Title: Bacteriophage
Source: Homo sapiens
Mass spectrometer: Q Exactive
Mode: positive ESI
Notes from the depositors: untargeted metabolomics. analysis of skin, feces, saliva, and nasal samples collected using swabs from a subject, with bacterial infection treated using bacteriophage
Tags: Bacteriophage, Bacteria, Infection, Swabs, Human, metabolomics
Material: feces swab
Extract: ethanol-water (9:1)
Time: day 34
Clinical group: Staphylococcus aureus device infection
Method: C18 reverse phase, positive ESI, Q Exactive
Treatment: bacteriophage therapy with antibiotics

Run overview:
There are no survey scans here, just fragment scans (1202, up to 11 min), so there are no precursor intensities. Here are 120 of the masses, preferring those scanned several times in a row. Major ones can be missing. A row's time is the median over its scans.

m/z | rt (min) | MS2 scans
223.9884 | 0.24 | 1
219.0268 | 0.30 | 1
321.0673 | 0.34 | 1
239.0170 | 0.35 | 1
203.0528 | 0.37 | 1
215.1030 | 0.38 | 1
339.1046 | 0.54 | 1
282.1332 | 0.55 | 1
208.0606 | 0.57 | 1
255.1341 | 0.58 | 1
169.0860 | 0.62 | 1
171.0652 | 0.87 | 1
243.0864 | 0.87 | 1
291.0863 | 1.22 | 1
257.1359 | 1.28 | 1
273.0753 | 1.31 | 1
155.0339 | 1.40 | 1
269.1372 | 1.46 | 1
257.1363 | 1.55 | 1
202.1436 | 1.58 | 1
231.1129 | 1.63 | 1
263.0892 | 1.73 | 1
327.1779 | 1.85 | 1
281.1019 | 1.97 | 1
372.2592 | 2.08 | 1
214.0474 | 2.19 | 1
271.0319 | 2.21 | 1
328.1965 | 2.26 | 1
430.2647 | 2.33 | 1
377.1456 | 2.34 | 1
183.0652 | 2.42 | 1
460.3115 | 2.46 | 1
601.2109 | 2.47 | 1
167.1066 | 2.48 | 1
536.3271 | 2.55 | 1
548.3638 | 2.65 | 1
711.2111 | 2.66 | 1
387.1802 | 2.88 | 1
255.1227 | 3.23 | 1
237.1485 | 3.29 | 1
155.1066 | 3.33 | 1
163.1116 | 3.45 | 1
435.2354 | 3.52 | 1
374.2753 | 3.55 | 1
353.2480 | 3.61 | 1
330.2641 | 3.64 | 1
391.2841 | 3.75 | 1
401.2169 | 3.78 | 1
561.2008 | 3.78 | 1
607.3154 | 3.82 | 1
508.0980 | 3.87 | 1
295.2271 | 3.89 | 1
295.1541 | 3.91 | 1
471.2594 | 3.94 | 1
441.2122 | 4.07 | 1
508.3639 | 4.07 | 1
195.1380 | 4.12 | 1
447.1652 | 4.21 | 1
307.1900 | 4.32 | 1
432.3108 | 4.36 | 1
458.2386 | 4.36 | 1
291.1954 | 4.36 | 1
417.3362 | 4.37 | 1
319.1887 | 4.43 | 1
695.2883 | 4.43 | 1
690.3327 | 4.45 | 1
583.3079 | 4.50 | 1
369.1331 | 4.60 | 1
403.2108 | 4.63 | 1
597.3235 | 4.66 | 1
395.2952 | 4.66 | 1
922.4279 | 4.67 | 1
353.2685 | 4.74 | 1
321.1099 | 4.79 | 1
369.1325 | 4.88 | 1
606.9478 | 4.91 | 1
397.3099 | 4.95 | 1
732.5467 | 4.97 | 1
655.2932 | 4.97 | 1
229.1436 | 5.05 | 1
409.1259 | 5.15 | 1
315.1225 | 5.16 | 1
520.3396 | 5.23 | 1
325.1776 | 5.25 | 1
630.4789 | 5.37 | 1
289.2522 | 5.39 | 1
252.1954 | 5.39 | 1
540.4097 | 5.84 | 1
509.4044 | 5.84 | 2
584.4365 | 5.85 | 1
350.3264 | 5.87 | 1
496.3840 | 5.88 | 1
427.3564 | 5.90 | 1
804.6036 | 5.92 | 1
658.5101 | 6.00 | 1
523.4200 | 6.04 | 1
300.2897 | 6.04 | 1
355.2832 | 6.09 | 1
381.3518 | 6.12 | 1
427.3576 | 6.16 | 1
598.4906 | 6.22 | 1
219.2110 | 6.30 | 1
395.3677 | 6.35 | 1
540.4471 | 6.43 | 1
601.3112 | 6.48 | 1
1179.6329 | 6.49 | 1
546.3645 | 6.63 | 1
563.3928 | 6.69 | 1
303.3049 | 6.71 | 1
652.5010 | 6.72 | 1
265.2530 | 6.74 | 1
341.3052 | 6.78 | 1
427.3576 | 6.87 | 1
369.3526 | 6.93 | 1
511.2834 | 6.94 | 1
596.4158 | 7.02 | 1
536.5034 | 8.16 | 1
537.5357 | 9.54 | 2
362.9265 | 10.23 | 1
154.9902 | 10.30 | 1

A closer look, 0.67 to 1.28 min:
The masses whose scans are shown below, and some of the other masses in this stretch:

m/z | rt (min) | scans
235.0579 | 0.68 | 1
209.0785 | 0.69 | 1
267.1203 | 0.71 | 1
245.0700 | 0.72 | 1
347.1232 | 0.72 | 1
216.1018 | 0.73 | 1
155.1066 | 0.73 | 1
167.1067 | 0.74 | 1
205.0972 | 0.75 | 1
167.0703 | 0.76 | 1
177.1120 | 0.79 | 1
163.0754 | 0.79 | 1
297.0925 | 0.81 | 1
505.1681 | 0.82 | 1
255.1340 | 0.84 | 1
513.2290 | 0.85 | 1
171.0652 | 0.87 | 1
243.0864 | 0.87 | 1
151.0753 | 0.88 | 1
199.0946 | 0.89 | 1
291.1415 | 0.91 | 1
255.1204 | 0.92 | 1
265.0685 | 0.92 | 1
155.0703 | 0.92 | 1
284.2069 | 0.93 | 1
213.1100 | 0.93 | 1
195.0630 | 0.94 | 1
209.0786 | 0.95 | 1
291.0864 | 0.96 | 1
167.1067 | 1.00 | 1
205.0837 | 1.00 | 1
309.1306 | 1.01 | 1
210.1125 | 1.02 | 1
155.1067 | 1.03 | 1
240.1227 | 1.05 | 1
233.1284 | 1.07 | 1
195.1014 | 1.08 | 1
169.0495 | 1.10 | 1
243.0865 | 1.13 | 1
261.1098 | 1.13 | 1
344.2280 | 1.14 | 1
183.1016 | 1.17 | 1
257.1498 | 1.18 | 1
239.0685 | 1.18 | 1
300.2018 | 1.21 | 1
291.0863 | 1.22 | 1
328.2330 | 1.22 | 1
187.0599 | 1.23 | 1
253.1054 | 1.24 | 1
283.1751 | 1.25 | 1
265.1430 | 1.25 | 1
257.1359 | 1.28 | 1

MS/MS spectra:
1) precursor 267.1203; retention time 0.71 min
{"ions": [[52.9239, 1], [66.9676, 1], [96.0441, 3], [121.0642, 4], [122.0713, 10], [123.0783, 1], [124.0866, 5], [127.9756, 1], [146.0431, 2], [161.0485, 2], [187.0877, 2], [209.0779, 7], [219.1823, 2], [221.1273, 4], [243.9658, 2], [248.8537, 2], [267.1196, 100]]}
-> Ion formula probably C12H20NaO5+. A better scan would help confirm this. (p = 0.69).
Peak assignments: 121.0642: C8H9O+; 123.0783: C6H12NaO+; 209.0779: C9H14NaO4+; 267.1196: C12H20NaO5+ precursor

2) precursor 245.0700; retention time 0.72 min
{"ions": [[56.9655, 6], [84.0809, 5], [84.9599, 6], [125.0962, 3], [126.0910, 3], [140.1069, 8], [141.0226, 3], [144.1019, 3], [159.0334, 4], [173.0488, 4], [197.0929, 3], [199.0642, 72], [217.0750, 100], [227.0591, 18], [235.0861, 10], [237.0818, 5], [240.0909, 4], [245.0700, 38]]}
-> Likely metal adduct ion. (p = 0.85)

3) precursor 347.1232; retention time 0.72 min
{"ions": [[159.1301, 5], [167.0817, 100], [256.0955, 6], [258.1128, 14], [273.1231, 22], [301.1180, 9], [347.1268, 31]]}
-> Ion C17H19N2O6+, likely [M+H]+ of C17H18N2O6; structure open. (p = 0.84).
Peak assignments: 167.0817: C8H11N2O2+; 258.1128: C15H16NO3+; 273.1231: C15H17N2O3+; 301.1180: C16H17N2O4+; 347.1268: C17H19N2O6+ precursor

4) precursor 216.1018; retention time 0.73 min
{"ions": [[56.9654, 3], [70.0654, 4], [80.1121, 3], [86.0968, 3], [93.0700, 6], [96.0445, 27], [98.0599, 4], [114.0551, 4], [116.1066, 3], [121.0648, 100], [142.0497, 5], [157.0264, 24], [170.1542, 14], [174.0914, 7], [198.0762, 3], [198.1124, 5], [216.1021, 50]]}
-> Ion C13H14NO2+, likely [M+H]+ of C13H13NO2; structure open. (p = 0.78).
Peak assignments: 93.0700: C7H9+; 96.0445: C5H6NO+; 121.0648: C8H9O+; 174.0914: C11H12NO+; 216.1021: C13H14NO2+ precursor

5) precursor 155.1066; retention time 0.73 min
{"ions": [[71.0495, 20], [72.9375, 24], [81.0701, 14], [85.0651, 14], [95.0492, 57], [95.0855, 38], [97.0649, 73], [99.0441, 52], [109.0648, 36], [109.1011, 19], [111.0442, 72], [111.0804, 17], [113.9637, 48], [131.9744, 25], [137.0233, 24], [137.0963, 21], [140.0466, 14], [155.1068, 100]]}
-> Ion C9H15O2+, likely [M+H]+ of C9H14O2; structure open. (p = 0.85).
Peak assignments: 71.0495: C4H7O+; 81.0701: C6H9+; 85.0651: C5H9O+; 95.0492: C6H7O+; 95.0855: C7H11+; 97.0649: C6H9O+; 99.0441: C5H7O2+; 109.0648: C7H9O+; 109.1011: C8H13+; 111.0442: C6H7O2+; 111.0804: C7H11O+; 137.0963: C9H13O+; 155.1068: C9H15O2+ precursor

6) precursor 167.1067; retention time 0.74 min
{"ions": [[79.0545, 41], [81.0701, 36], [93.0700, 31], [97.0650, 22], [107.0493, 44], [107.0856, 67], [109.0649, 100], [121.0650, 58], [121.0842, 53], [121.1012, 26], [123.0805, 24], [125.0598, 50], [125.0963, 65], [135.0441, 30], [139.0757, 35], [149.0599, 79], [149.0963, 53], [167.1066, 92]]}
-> Ion C10H15O2+, likely [M+H]+ of C10H14O2; structure open. (p = 0.83).
Peak assignments: 79.0545: C6H7+; 81.0701: C6H9+; 93.0700: C7H9+; 97.0650: C6H9O+; 107.0493: C7H7O+; 107.0856: C8H11+; 109.0649: C7H9O+; 121.0650: C8H9O+; 121.1012: C9H13+; 123.0805: C8H11O+; 125.0598: C7H9O2+; 125.0963: C8H13O+; 139.0757: C8H11O2+; 149.0963: C10H13O+; 167.1066: C10H15O2+ precursor

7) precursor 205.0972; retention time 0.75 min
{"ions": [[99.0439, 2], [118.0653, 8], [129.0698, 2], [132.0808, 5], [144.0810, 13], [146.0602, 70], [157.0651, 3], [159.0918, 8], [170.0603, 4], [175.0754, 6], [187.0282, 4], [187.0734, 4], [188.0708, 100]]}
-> [M+H]+ of Tryptophan (C11H12N2O2); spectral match. NC(Cc1c[nH]c2ccccc12)C(=O)O Could also be O=C(O)CNCc1c[nH]c2ccccc12. Belongs to Organoheterocyclic compounds / Indoles and derivatives.
Peak assignments: 118.0653: C8H8N+; 132.0808: C9H10N+; 144.0810: C10H10N+; 146.0602: C9H8NO+; 159.0918: C10H11N2+; 170.0603: C11H8NO+; 188.0708: C11H10NO2+

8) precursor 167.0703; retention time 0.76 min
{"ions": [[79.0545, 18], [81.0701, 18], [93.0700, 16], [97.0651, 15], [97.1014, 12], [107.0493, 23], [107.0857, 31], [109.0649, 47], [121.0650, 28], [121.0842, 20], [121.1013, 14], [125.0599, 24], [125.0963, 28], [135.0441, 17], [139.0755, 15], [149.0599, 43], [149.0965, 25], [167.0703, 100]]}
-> The ion is C9H11O3+. (p = 1.00).
Peak assignments: 79.0545: C6H7+; 81.0701: C6H9+; 93.0700: C7H9+; 97.0651: C6H9O+; 107.0493: C7H7O+; 109.0649: C7H9O+; 121.0650: C8H9O+; 125.0599: C7H9O2+; 135.0441: C8H7O2+; 139.0755: C8H11O2+; 149.0599: C9H9O2+; 167.0703: C9H11O3+ precursor

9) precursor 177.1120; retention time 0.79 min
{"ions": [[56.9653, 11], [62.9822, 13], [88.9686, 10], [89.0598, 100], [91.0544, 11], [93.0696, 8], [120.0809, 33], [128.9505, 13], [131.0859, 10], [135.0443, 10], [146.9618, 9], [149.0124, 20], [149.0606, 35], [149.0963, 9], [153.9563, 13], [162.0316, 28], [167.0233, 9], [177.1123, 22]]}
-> The ion at 89.0598 would be the monomer if this is a proton-bound dimer. Low-mass fragments fit 120.0809 C8H10N+, 89.0598 C4H9O2+. Often a marker: 120.0809 (phenylalanine immonium), 89.0598 (polyethylene glycol unit); isomers are possible.

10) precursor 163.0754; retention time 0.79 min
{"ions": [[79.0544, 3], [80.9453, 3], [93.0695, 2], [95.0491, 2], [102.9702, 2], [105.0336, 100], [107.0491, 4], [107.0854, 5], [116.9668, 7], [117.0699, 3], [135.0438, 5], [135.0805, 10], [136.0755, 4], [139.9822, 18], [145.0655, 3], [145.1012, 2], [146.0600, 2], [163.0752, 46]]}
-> The ion is C10H11O2+. (p = 1.00).
Chance of each structure for C10H10O2 [M+H]+: 0.19 Allyl benzoate, C=CCOC(=O)c1ccccc1; 0.17 Benzoylacetone, CC(=O)CC(=O)c1ccccc1; 0.64 not listed
Peak assignments: 105.0336: C7H5O+; 107.0854: C8H11+; 135.0438: C8H7O2+; 135.0805: C9H11O+; 163.0752: C10H11O2+ precursor

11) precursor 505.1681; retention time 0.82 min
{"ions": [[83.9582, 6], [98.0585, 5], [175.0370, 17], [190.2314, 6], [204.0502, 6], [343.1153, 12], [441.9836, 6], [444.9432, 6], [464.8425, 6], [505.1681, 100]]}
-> Ion formula probably C23H30NaO11+.

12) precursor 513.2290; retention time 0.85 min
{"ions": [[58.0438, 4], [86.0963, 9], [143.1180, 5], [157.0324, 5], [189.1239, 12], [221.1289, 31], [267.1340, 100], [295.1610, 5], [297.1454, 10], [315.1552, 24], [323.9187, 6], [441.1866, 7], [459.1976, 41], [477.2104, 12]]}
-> Ion C20H37N2O13+, likely [M+H]+ of C20H36N2O13; structure open. (p = 0.75).
Peak assignments: 86.0963: C5H12N+; 143.1180: C7H15N2O+; 189.1239: C8H17N2O3+; 221.1289: C12H17N2O2+; 267.1340: C13H19N2O4+; 315.1552: C14H23N2O6+; 441.1866: C20H29N2O9+; 459.1976: C20H31N2O10+

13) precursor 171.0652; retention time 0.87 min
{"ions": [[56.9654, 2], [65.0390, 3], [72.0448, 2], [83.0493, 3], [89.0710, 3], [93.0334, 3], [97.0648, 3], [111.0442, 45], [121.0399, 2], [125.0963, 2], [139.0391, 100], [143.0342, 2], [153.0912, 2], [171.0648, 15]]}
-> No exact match. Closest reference: 2,6-Dimethoxy-4-methylphenol, COc1cc(C)cc(OC)c1O ([M+H]+ 169.0859), shifted by +1.9793 (+O -CH2). That gives C8H10O4 ([M+H]+). The link is tentative.
Peak assignments: 65.0390: C5H5+; 83.0493: C5H7O+; 93.0334: C6H5O+; 111.0442: C6H7O2+; 139.0391: C7H7O3+; 171.0648: C8H11O4+ precursor

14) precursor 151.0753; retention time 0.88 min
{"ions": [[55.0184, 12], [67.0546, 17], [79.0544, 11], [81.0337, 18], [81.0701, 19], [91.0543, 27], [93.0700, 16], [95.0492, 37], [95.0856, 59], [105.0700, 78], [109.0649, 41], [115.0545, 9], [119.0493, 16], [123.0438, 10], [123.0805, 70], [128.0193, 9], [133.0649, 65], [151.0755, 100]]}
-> The ion is C9H11O2+. (p = 1.00).
Chance of each structure for C9H12O3 [M+H-H2O]+: 0.12 4-(cyclopenten-1-yl)-4-oxobutanoic acid, O=C(O)CCC(=O)C1=CCCC1; 0.08 3-(4-oxocyclohex-2-en-1-yl)propanoic acid, O=C(O)CCC1C=CC(=O)CC1; 0.80 not listed
Peak assignments: 55.0184: C3H3O+; 67.0546: C5H7+; 79.0544: C6H7+; 81.0337: C5H5O+; 81.0701: C6H9+; 91.0543: C7H7+; 93.0700: C7H9+; 95.0492: C6H7O+; 95.0856: C7H11+; 105.0700: C8H9+; 109.0649: C7H9O+; 115.0545: C9H7+; 119.0493: C8H7O+; 123.0438: C7H7O2+; 123.0805: C8H11O+; 133.0649: C9H9O+; 151.0755: C9H11O2+ precursor

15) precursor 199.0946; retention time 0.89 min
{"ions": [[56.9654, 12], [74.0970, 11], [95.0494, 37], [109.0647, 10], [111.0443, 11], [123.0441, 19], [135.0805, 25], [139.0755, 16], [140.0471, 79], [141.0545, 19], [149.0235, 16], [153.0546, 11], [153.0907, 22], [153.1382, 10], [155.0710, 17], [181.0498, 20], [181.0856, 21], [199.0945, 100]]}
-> Low-mass fragments fit 153.0546 C8H9O3+, 141.0545 C7H9O3+, 135.0805 C9H11O+, 123.0441 C7H7O2+, 109.0647 C7H9O+.

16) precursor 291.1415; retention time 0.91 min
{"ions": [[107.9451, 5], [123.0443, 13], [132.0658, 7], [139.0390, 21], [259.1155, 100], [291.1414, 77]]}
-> Mass differences fit CH4O to 259.1155. Low-mass fragments fit 132.0658 C5H10NO3+, 123.0443 C7H7O2+. Formula candidates: C11H24NaO7+, score 0.42; C17H23O2S+, score 0.09.

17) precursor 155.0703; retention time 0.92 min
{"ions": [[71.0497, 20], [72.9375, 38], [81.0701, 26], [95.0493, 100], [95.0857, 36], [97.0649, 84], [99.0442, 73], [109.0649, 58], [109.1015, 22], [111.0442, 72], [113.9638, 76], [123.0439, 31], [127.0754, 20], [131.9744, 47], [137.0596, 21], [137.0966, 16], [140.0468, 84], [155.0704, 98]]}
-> The ion is C8H11O3+. (p = 1.00).
Peak assignments: 71.0497: C4H7O+; 81.0701: C6H9+; 95.0493: C6H7O+; 97.0649: C6H9O+; 99.0442: C5H7O2+; 109.0649: C7H9O+; 111.0442: C6H7O2+; 123.0439: C7H7O2+; 127.0754: C7H11O2+; 137.0596: C8H9O2+; 140.0468: C7H8O3+•; 155.0704: C8H11O3+ precursor

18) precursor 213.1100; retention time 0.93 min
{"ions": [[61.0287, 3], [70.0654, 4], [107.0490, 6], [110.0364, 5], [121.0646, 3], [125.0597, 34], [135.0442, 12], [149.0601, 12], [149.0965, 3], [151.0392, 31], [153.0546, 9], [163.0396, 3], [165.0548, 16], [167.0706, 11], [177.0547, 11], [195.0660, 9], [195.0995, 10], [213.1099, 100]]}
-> Mass differences fit H2O to 195.0995. Low-mass fragments fit 167.0706 C9H11O3+, 153.0546 C8H9O3+, 121.0646 C8H9O+, 107.0490 C7H7O+, 70.0654 C4H8N+, 61.0287 C2H5O2+.

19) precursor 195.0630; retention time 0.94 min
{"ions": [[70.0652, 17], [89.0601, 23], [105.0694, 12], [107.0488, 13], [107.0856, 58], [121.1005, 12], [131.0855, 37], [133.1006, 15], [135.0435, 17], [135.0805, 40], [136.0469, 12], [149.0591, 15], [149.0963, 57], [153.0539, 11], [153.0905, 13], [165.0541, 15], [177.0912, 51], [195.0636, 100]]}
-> Low-mass fragments fit 107.0488 C7H7O+, 89.0601 C4H9O2+. Often a marker: 89.0601 (polyethylene glycol unit); isomers are possible.

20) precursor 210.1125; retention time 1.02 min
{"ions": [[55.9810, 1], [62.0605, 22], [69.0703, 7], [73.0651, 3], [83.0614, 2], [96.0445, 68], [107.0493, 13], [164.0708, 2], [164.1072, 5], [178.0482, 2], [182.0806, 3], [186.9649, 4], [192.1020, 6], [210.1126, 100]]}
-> Ion formula probably C11H16NO3+. (p = 0.58).
Chance of each structure for C11H15NO3 [M+H]+: 0.11 6-(4-oxo-1-pyridinyl)hexanoic acid, O=C(O)CCCCCn1ccc(=O)cc1; 0.05 6-pyridin-3-yloxyhexanoic acid, O=C(O)CCCCCOc1cccnc1; 0.84 not listed
Peak assignments: 62.0605: C2H8NO+; 69.0703: C5H9+; 73.0651: C4H9O+; 96.0445: C5H6NO+; 107.0493: C7H7O+; 164.1072: C10H14NO+; 182.0806: C9H12NO3+; 192.1020: C11H14NO2+; 210.1126: C11H16NO3+ precursor

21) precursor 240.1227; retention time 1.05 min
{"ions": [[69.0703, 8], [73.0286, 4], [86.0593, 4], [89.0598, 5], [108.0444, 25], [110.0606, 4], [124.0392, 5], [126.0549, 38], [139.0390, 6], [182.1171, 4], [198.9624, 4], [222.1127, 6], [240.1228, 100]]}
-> The ion is C12H18NO4+. (p = 1.00).
Peak assignments: 69.0703: C5H9+; 73.0286: C3H5O2+; 86.0593: C4H8NO+; 89.0598: C4H9O2+; 108.0444: C6H6NO+; 110.0606: C6H8NO+; 124.0392: C6H6NO2+; 126.0549: C6H8NO2+; 139.0390: C7H7O3+; 182.1171: C10H16NO2+; 222.1127: C12H16NO3+; 240.1228: C12H18NO4+ precursor

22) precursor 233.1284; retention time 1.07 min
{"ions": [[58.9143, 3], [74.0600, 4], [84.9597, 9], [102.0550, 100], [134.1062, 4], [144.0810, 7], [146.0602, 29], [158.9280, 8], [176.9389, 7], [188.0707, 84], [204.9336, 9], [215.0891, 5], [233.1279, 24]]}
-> Likely 2-(dimethylamino)-3-(1H-indol-3-yl)propanoic acid, CN(C)C(Cc1c[nH]c2ccccc12)C(=O)O (C13H16N2O2, [M+H]+). (p = 0.77).
Chance of each structure for C13H16N2O2 [M+H]+: 0.77 2-(dimethylamino)-3-(1H-indol-3-yl)propanoic acid, CN(C)C(Cc1c[nH]c2ccccc12)C(=O)O; 0.23 not listed
Peak assignments: 102.0550: C4H8NO2+ (piece *C(C(=O)O)N(C)C); 144.0810: C10H10N+; 146.0602: C9H8NO+; 188.0707: C11H10NO2+; 233.1279: C13H17N2O2+ precursor

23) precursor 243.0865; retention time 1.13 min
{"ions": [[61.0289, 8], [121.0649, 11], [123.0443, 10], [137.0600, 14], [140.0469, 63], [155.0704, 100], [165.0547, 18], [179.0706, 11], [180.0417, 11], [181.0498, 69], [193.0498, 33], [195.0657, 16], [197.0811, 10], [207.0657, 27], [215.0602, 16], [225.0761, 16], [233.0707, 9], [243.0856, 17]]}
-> Ion C11H15O6+, likely [M+H]+ of C11H14O6; structure open. (p = 0.99). Likely class: Organooxygen compounds.
Chance of each structure for C11H14O6 [M+H]+: 0.48 2,3-dihydroxy-1-(4-hydroxy-3,5-dimethoxyphenyl)propan-1-one, COc1cc(C(=O)C(O)CO)cc(OC)c1O; 0.04 methyl 2-hydroxy-2-(4-hydroxy-3,5-dimethoxyphenyl)acetate, COC(=O)C(O)c1cc(OC)c(O)c(OC)c1; 0.48 not listed
Peak assignments: 61.0289: C2H5O2+; 121.0649: C8H9O+; 123.0443: C7H7O2+; 137.0600: C8H9O2+; 140.0469: C7H8O3+•; 155.0704: C8H11O3+; 165.0547: C9H9O3+; 179.0706: C10H11O3+; 180.0417: C9H8O4+•; 181.0498: C9H9O4+; 193.0498: C10H9O4+; 195.0657: C10H11O4+; 197.0811: C10H13O4+; 207.0657: C11H11O4+; 225.0761: C11H13O5+; 243.0856: C11H15O6+ precursor

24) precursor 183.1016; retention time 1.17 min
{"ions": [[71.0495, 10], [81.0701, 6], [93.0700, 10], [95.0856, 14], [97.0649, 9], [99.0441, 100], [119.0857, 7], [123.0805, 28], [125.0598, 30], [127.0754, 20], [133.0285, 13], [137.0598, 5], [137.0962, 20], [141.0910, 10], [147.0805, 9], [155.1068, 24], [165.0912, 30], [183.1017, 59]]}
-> Ion C10H15O3+, likely [M+H]+ of C10H14O3; structure open. (p = 0.81).
Peak assignments: 71.0495: C4H7O+; 81.0701: C6H9+; 93.0700: C7H9+; 95.0856: C7H11+; 97.0649: C6H9O+; 99.0441: C5H7O2+; 119.0857: C9H11+; 123.0805: C8H11O+; 125.0598: C7H9O2+; 127.0754: C7H11O2+; 137.0598: C8H9O2+; 137.0962: C9H13O+; 141.0910: C8H13O2+; 147.0805: C10H11O+; 155.1068: C9H15O2+; 165.0912: C10H13O2+; 183.1017: C10H15O3+ precursor

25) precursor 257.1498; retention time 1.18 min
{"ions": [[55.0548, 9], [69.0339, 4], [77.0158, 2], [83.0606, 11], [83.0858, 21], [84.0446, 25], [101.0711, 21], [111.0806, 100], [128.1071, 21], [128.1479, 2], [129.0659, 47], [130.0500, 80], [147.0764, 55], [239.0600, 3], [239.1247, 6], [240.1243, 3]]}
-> Ion C12H21N2O4+, likely [M+H]+ of C12H20N2O4; structure open. (p = 0.74). Likely class: Carboxylic acids and derivatives.
Chance of each structure for C12H20N2O4 [M+H]+: 0.17 N(2)-[(2E)-3-methylhex-2-enoyl]-glutamine, CCCC(C)=CC(=O)NC(CCC(N)=O)C(=O)O; 0.06 5-amino-2-(hept-2-enoylamino)-5-oxopentanoic acid, CCCCC=CC(=O)NC(CCC(N)=O)C(=O)O (in silico); 0.77 not listed
Peak assignments: 55.0548: C4H7+; 69.0339: C4H5O+; 83.0606: C4H7N2+; 83.0858: C6H11+; 84.0446: C4H6NO+; 101.0711: C4H9N2O+; 111.0806: C7H11O+; 128.1071: C7H14NO+; 129.0659: C5H9N2O2+; 130.0500: C5H8NO3+; 147.0764: C5H11N2O3+

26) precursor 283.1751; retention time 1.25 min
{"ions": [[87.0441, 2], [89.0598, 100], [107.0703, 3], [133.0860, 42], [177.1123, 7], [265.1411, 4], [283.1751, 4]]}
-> Neutral formula C12H26O7 ([M+H]+); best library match Hexaethylene glycol, SMILES OCCOCCOCCOCCOCCOCCO.
Peak assignments: 87.0441: C4H7O2+; 89.0598: C4H9O2+ (piece *CCOCCO); 133.0860: C6H13O3+ (piece *CCOCCOCCO); 177.1123: C8H17O4+ (piece *CCOCCOCCOCCO); 283.1751: C12H27O7+ precursor

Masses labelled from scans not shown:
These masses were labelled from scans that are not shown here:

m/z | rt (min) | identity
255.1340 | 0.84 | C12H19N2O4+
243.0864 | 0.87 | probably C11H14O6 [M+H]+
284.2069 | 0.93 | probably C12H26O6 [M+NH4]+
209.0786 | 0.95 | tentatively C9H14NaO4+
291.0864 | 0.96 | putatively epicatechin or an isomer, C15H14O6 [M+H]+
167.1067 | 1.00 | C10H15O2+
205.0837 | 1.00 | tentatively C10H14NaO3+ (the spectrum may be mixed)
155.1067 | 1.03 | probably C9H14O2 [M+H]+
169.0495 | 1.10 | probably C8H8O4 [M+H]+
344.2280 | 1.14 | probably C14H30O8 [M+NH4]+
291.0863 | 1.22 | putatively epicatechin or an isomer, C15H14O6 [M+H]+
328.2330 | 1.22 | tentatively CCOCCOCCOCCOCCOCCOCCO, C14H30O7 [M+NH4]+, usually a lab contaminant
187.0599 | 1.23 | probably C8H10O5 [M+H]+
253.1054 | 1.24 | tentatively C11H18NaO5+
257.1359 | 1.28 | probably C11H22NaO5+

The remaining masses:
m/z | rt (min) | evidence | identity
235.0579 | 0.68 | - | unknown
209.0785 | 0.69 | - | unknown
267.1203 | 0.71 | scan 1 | tentatively C12H20NaO5+
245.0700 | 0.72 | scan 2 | probably a metal adduct ion
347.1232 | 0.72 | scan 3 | probably C17H18N2O6 [M+H]+
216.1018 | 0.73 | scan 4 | probably C13H13NO2 [M+H]+
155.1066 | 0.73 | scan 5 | probably C9H14O2 [M+H]+
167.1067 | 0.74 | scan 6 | probably C10H14O2 [M+H]+
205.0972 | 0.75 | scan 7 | putatively Tryptophan or an isomer, C11H12N2O2 [M+H]+
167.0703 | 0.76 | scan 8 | C9H11O3+
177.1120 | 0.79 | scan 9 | unknown
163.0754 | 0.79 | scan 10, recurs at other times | C10H11O2+ (perhaps background, or a peak's tail)
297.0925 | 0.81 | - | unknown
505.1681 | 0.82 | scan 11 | tentatively C23H30NaO11+
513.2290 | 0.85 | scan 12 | probably C20H36N2O13 [M+H]+
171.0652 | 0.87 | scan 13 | probably C8H10O4 [M+H]+
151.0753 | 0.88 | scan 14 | C9H11O2+
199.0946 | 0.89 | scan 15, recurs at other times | unknown (perhaps background, or a peak's tail)
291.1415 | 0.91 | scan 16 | unknown
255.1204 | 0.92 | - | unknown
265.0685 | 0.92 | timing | probably [M+Na]+ of the molecule that gives 243.0864 (C11H14O6)
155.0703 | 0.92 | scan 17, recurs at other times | C8H11O3+ (perhaps background, or a peak's tail)
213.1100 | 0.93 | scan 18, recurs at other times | unknown (perhaps background, or a peak's tail)
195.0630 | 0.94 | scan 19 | unknown
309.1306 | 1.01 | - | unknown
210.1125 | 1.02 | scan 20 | tentatively C11H16NO3+
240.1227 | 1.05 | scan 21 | C12H18NO4+
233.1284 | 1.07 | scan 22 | likely 2-(dimethylamino)-3-(1H-indol-3-yl)propanoic acid, C13H16N2O2 [M+H]+
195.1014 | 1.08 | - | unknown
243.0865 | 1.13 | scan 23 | probably C11H14O6 [M+H]+
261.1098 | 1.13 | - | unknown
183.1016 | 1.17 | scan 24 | probably C10H14O3 [M+H]+
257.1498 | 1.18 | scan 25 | probably C12H20N2O4 [M+H]+
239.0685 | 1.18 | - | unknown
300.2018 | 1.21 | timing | probably [M+NH4]+ of the molecule that gives 283.1751 (putatively Hexaethylene glycol), usually a lab contaminant
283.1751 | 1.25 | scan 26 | putatively Hexaethylene glycol, C12H26O7 [M+H]+, usually a lab contaminant
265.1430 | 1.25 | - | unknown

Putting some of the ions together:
- At 0.87 min, 2 masses probably come from one molecule, C11H14O6: 243.0864 [M+H]+ and 265.0685 [M+Na]+.
- At 1.25 min, 2 masses probably come from one molecule, putatively Hexaethylene glycol (C12H26O7), usually a lab contaminant: 283.1751 [M+H]+ and 300.2018 [M+NH4]+.